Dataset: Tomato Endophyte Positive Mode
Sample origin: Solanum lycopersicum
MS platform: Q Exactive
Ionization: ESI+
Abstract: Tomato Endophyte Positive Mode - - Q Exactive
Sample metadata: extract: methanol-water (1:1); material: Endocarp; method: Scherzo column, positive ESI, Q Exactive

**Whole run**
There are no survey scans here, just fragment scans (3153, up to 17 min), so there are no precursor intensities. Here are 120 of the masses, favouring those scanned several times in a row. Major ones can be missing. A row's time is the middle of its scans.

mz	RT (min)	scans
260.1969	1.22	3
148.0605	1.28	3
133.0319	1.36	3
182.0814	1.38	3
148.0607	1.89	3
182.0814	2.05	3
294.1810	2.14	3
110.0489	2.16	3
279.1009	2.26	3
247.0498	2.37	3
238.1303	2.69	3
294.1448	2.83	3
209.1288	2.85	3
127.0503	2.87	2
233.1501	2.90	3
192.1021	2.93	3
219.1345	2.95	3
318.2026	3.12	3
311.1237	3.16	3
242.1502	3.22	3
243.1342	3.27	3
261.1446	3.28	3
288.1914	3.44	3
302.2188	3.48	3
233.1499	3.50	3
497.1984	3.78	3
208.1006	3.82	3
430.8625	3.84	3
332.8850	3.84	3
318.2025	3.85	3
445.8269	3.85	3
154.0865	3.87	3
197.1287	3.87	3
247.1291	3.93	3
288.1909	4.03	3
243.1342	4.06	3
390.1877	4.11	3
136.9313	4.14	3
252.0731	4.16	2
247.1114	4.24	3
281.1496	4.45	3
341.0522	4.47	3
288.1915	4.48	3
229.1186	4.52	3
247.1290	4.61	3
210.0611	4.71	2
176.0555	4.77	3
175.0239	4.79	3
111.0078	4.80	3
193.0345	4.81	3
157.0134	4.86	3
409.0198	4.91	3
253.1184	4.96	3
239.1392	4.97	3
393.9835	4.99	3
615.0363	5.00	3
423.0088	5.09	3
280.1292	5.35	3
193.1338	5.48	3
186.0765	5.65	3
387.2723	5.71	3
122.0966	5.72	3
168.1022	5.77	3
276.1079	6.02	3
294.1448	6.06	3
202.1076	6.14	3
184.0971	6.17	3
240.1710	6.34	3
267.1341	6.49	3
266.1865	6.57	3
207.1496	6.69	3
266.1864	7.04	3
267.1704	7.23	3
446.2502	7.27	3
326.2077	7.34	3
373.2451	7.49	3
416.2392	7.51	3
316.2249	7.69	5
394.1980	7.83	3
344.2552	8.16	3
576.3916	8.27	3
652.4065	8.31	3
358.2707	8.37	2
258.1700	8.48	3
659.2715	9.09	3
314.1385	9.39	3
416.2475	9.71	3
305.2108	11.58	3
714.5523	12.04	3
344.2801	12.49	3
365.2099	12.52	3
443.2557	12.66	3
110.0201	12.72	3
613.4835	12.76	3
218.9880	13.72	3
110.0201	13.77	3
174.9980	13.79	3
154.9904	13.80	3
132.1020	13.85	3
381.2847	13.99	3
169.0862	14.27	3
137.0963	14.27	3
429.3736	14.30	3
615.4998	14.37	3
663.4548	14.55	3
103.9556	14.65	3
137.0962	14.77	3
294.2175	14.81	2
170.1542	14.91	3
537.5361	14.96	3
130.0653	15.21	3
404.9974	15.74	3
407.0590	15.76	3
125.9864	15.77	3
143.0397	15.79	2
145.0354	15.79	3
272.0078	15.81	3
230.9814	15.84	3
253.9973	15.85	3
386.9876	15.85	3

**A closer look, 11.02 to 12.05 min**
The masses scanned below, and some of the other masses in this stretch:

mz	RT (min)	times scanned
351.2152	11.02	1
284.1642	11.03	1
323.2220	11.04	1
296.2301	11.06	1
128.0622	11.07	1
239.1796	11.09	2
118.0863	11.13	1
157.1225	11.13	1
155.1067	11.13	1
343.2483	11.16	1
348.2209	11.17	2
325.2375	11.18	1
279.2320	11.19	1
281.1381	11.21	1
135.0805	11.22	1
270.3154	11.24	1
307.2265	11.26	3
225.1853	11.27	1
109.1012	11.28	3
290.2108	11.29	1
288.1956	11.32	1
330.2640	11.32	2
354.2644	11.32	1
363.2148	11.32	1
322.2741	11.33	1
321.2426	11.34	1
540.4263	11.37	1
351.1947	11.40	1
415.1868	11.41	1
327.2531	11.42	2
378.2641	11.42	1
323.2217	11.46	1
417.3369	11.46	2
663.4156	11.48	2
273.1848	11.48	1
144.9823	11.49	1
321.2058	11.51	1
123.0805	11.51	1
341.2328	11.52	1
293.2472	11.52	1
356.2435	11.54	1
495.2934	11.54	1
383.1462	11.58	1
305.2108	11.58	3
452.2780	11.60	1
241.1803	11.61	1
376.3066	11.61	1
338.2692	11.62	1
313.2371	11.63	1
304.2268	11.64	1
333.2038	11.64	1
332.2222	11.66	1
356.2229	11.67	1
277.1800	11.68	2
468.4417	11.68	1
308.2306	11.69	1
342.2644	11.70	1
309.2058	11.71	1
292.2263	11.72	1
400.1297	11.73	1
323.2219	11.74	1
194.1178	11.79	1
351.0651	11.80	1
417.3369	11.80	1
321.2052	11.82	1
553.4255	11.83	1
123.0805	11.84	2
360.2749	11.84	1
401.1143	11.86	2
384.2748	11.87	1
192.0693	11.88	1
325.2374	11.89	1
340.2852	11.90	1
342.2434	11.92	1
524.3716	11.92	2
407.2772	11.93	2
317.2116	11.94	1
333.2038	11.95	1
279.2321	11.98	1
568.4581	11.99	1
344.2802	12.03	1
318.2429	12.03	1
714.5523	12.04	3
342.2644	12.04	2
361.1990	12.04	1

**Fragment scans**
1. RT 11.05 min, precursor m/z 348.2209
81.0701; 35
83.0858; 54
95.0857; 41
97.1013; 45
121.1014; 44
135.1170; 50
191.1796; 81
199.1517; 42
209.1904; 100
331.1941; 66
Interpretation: The ion is C17H34NO4S+.

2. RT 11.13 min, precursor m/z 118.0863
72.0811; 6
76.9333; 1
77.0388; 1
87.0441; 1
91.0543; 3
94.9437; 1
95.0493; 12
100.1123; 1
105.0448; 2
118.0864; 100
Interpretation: Mass differences fit CH2O2 to 72.0811. Best ion formula, uncertain: C5H12NO2+. The call may need more than this one scan.

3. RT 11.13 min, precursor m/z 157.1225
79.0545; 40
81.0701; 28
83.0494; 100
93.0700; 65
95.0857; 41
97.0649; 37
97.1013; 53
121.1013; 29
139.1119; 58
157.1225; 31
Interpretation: The ion is C9H17O2+. Likely class: Lactones.

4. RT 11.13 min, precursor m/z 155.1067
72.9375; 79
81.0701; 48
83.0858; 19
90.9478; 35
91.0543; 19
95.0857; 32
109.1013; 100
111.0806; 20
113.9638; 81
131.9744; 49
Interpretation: Mass differences fit CH2O2 to 109.1013, C2H4O2 to 95.0857. Ion C9H15O2+, likely [M+H]+ of C9H14O2; structure open.

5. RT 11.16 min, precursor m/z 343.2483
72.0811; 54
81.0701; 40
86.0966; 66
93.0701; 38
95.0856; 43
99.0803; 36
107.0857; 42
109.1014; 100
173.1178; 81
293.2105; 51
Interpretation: Small ions: 173.1178 C9H17O3+, 109.1014 C8H13+, 95.0856 C7H11+, 86.0966 C5H12N+, 72.0811 C4H10N+. Often a marker: 86.0966 (leucine or isoleucine immonium); isomers are possible.

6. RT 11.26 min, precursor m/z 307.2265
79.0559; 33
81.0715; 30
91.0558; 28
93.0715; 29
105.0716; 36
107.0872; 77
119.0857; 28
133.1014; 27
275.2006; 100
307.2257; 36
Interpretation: Mass differences fit CH4O to 275.2006. The ion is C19H31O3+. This scan alone may not settle the call. Much of the strong signal is not assigned to this ion.

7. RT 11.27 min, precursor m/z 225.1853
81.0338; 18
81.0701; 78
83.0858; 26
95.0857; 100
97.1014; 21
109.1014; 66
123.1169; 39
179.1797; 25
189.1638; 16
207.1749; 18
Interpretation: The ion is C14H25O2+.

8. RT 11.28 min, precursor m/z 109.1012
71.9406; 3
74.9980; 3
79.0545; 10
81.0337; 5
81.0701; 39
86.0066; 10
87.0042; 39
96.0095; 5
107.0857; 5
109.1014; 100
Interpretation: Mass differences fit C2H4 to 81.0701. The ion is C8H13+.

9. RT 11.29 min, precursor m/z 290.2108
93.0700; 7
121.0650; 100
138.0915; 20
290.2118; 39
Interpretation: The ion is C18H28NO2+.

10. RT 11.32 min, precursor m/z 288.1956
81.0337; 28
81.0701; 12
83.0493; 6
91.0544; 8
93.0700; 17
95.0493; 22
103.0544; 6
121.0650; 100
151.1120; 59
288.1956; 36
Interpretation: The ion is C18H26NO2+. Likely class: Phenols.

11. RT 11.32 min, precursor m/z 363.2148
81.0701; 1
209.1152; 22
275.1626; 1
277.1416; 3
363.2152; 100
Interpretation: The ion is C19H32NaO5+. This ion alone may not settle the call.

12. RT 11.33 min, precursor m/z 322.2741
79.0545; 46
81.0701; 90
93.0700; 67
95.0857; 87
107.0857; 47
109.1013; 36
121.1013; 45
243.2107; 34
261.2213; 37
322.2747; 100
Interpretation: Tentatively the lipid NAE 18:3 (C20H35NO2, [M+H]+).

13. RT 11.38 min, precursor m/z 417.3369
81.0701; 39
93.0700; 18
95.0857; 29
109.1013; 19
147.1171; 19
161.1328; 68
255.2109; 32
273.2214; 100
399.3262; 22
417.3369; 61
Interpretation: Ion C27H45O3+, likely [M+H]+ of C27H44O3; structure open.

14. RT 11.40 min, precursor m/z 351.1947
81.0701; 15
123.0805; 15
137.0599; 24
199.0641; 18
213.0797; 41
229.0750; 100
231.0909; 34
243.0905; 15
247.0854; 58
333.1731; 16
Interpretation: Small ions: 123.0805 C8H11O+, 81.0701 C6H9+.

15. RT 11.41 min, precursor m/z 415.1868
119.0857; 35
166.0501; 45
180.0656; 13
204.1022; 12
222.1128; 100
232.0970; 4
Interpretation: Small ions: 119.0857 C9H11+. Tentative formulas, best first: C22H27N2O6+ 0.83. If right, neutral C22H26N2O6, [M+H]+.

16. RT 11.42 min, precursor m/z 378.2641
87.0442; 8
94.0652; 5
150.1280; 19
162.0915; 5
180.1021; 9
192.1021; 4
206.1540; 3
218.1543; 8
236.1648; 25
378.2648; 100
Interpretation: The ion is C22H36NO4+.

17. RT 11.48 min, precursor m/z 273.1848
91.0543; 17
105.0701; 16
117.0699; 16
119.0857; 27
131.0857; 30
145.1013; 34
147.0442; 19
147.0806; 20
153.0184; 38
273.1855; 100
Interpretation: The ion is C18H25O2+.

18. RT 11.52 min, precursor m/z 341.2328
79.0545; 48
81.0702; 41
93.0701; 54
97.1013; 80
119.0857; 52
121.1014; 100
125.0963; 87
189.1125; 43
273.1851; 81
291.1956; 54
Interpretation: Best ion formula, uncertain: C19H33O5+.

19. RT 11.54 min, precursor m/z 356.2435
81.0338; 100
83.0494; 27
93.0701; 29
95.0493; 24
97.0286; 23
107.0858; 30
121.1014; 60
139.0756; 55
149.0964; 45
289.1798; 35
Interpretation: Best ion formula, uncertain: C19H34NO5+.

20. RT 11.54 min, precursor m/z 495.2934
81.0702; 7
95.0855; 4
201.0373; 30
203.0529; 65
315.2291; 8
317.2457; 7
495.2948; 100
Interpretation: Ion C25H44NaO8+, likely [M+Na]+ of C25H44O8; structure open.

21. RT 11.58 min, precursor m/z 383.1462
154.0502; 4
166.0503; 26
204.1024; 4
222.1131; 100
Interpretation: Ion C17H23N2O8+, likely [M+H]+ of C17H22N2O8; structure open. Likely class: Carboxylic acids and derivatives.

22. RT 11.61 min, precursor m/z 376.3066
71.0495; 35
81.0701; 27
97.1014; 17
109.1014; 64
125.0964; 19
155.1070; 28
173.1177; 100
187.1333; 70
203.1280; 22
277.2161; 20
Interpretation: Ion C20H42NO5+, likely [M+NH4]+ of C20H38O5; structure open. Likely class: Fatty Acyls.

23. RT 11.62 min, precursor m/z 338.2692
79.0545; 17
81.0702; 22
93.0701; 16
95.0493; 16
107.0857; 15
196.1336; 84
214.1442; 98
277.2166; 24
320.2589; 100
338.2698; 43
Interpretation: Mass differences fit H2O to 320.2589. Tentatively the lipid NAE 18:3;O (C20H35NO3, [M+H]+).

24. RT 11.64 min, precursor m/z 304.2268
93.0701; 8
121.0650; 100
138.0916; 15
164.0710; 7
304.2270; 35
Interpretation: The ion is C19H30NO2+. Likely class: Phenols.

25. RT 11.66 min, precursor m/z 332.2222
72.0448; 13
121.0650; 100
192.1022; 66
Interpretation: The ion is C20H30NO3+.

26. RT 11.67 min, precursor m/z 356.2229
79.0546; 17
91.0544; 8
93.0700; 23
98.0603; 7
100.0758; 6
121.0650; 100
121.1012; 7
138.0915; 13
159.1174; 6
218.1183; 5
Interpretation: The ion is C22H30NO3+.

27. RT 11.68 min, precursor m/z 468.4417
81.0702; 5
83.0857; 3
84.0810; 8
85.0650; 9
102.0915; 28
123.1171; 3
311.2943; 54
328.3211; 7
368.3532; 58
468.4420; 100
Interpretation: [M+H]+ of C29H57NO3; probably CCCCCCCCCCCCCCCCCC(=O)OCCN1C(C)(C)CC(O)CC1(C)C or a near isomer. Likely class: Fatty Acyls.

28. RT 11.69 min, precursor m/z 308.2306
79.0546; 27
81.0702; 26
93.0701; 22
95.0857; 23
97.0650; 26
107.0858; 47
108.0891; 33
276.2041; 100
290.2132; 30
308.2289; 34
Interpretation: Mass differences fit CH4O to 276.2041. The ion is C19H31O3+. What was isolated is the M+1 isotope of that ion.

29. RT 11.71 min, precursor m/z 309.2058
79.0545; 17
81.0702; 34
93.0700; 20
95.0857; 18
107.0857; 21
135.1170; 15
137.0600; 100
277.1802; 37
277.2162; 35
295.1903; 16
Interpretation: Ion C18H29O4+, likely [M+H]+ of C18H28O4; structure open.

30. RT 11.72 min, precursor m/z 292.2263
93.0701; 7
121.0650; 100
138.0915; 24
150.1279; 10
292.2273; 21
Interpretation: N-[2-(4-hydroxyphenyl)ethyl]decanamide, C18H29NO2, [M+H]+, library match (level 2). SMILES CCCCCCCCCC(=O)NCCc1ccc(O)cc1. Belongs to Benzenoids > Phenols.

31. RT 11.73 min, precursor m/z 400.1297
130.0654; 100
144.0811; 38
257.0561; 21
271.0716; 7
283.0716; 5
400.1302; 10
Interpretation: Small ions: 144.0811 C10H10N+, 130.0654 C9H8N+. Often a marker: 130.0654 (indole methylene); isomers are possible. Tentative formulas, best first: C23H18N3O4+ 0.75. If right, neutral C23H17N3O4, [M+H]+.

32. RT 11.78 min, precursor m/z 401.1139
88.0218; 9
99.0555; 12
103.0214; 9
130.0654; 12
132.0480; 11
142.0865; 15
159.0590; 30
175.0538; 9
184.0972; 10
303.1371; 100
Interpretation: Ion C13H26N2O8PS+, likely [M+H]+ of C13H25N2O8PS; structure open.
Possible structures for C13H25N2O8PS [M+H]+ (probability): S-acetylphosphopantotheine, CC(=O)SCCNC(=O)CCNC(=O)C(O)C(C)(C)COP(=O)(O)O: 0.53; none of these: 0.47

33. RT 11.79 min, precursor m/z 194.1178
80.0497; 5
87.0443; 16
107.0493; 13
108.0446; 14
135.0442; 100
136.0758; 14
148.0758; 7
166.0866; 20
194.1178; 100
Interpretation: Mass differences fit C2H4 to 166.0866, C3H9N to 135.0442. Ion C11H16NO2+, likely [M+H]+ of C11H15NO2; structure open.
Possible structures (probability): isoproterenol, CC(C)NCC(O)c1ccc(O)c(O)c1 as [M+H-H2O]+: 0.05; 2-phenyl-2-(propylamino)acetic acid, CCCNC(C(=O)O)c1ccccc1 as [M+H]+: 0.05; 2-phenyl-2-(propan-2-ylamino)acetic acid, CC(C)NC(C(=O)O)c1ccccc1 as [M+H]+: 0.03; none of these: 0.87

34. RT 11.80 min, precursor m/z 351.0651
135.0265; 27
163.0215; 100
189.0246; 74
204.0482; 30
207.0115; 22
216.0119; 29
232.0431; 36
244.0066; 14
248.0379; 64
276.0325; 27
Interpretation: Best ion formula, uncertain: C15H15N2O6S+. Likely class: Carboxylic acids and derivatives.

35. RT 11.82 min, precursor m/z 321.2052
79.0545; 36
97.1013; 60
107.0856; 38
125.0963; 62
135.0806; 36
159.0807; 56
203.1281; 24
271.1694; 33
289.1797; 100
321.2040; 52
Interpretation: Mass differences fit CH4O to 289.1797. Small ions: 135.0806 C9H11O+, 125.0963 C8H13O+, 107.0856 C8H11+, 97.1013 C7H13+, 79.0545 C6H7+. Tentative formulas, best first: C19H29O4+ 0.52. If right, neutral C19H28O4, [M+H]+. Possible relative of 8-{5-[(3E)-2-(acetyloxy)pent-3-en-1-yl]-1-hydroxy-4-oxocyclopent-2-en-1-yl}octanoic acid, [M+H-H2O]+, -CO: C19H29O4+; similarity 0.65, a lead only.

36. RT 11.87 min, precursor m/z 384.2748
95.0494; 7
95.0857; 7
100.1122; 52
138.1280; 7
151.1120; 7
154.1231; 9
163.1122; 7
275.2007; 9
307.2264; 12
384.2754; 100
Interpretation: Best ion formula, uncertain: C21H38NO5+.

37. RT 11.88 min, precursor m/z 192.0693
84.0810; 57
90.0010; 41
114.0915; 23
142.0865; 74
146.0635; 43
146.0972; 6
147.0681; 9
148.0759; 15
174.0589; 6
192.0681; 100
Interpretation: Ion C7H14NO3S+, likely [M+H]+ of C7H13NO3S; structure open. Likely class: Carboxylic acids and derivatives.

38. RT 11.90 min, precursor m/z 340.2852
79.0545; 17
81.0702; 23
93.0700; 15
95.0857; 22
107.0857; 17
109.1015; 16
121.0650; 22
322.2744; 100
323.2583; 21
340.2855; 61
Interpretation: Mass differences fit NH3 to 323.2583, H2O to 322.2744. Likely the lipid NAE 18:2;O (C20H37NO3, [M+H]+).

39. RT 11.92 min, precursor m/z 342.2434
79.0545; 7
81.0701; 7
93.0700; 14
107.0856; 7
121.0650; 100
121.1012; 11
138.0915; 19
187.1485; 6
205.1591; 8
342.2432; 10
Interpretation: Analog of FA 16:3 amide of tyramine; mass difference -28.0313, -C2H4. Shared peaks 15, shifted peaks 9. So [M+H]+ of C22H31NO2. Probably C2H4 fewer (chain two carbons shorter); the site is not known.

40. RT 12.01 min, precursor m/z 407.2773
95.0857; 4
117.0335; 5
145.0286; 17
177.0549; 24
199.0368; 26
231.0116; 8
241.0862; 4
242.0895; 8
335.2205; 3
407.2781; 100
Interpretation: Best ion formula, uncertain: C24H39O5+. This scan alone may not settle the call.

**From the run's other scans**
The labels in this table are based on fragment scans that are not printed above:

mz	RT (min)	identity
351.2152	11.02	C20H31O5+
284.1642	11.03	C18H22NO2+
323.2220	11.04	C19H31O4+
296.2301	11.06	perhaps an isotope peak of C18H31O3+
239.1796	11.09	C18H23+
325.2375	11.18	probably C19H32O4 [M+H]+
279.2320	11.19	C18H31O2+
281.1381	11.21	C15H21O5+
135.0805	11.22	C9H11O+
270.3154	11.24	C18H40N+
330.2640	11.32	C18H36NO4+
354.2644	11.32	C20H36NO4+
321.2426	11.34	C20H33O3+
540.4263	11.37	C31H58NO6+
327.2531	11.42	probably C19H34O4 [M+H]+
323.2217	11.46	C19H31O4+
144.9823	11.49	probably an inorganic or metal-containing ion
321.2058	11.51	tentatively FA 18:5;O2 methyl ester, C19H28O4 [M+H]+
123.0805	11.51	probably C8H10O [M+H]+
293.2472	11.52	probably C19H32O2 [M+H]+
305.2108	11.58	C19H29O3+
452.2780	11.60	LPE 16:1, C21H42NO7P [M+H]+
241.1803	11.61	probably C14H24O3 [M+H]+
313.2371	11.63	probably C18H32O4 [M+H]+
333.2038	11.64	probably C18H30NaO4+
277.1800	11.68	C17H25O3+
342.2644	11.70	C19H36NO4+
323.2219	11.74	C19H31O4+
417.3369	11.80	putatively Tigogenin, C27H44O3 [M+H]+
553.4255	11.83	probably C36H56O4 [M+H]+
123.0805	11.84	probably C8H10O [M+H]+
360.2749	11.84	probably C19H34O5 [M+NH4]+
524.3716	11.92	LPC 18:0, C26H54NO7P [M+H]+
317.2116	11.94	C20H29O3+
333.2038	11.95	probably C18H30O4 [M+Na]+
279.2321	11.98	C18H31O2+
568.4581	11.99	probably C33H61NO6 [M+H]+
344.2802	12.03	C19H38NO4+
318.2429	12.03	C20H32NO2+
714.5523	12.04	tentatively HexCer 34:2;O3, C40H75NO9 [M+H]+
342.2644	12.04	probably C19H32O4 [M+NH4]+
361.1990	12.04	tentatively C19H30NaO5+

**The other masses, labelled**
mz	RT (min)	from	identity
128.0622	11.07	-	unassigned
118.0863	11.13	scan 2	tentatively C5H12NO2+
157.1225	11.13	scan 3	C9H17O2+
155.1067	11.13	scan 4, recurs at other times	probably C9H14O2 [M+H]+ (perhaps background, or a peak's tail)
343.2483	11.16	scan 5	unassigned
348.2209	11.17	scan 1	C17H34NO4S+
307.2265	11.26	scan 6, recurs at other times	probably C19H31O3+ (the spectrum may be mixed) (perhaps background, or a peak's tail)
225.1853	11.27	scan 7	C14H25O2+
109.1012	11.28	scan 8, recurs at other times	probably C8H13+ (perhaps background, or a peak's tail)
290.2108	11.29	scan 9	C18H28NO2+
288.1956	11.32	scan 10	C18H26NO2+
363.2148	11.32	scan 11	probably C19H32NaO5+
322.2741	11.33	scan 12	tentatively NAE 18:3, C20H35NO2 [M+H]+
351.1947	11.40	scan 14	unassigned
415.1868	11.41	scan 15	unassigned
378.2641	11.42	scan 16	C22H36NO4+
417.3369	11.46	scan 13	probably C27H44O3 [M+H]+
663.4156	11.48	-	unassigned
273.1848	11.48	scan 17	C18H25O2+
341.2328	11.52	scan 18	tentatively C19H33O5+
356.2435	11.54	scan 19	tentatively C19H34NO5+
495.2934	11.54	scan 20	probably C25H44O8 [M+Na]+
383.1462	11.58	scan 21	probably C17H22N2O8 [M+H]+
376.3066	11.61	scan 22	probably C20H38O5 [M+NH4]+
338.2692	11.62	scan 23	tentatively NAE 18:3;O, C20H35NO3 [M+H]+
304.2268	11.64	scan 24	C19H30NO2+
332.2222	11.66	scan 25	C20H30NO3+
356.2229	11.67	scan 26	C22H30NO3+
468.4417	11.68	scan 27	likely CCCCCCCCCCCCCCCCCC(=O)OCCN1C(C)(C)CC(O)CC1(C)C or an isomer, C29H57NO3 [M+H]+, usually a lab contaminant
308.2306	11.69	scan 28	perhaps an isotope peak of C19H31O3+
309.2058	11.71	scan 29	probably C18H28O4 [M+H]+
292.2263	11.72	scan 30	putatively N-[2-(4-hydroxyphenyl)ethyl]decanamide, C18H29NO2 [M+H]+
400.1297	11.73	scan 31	unassigned
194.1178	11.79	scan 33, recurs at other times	probably C11H15NO2 [M+H]+ (perhaps background, or a peak's tail)
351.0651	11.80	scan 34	tentatively C15H15N2O6S+
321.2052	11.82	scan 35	unassigned
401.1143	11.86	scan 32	probably C13H25N2O8PS [M+H]+
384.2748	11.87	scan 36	tentatively C21H38NO5+
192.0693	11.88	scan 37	probably C7H13NO3S [M+H]+
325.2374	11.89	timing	probably [M+H-H2O]+ of the molecule that gives 360.2749 (C19H34O5)
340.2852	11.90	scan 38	likely NAE 18:2;O, C20H37NO3 [M+H]+
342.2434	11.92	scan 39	probably C22H31NO2 [M+H]+
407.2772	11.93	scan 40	tentatively C24H39O5+

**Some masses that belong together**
- At 11.84 min, 2 masses probably come from one molecule, C19H34O5: 360.2749 [M+NH4]+ and 325.2374 [M+H-H2O]+.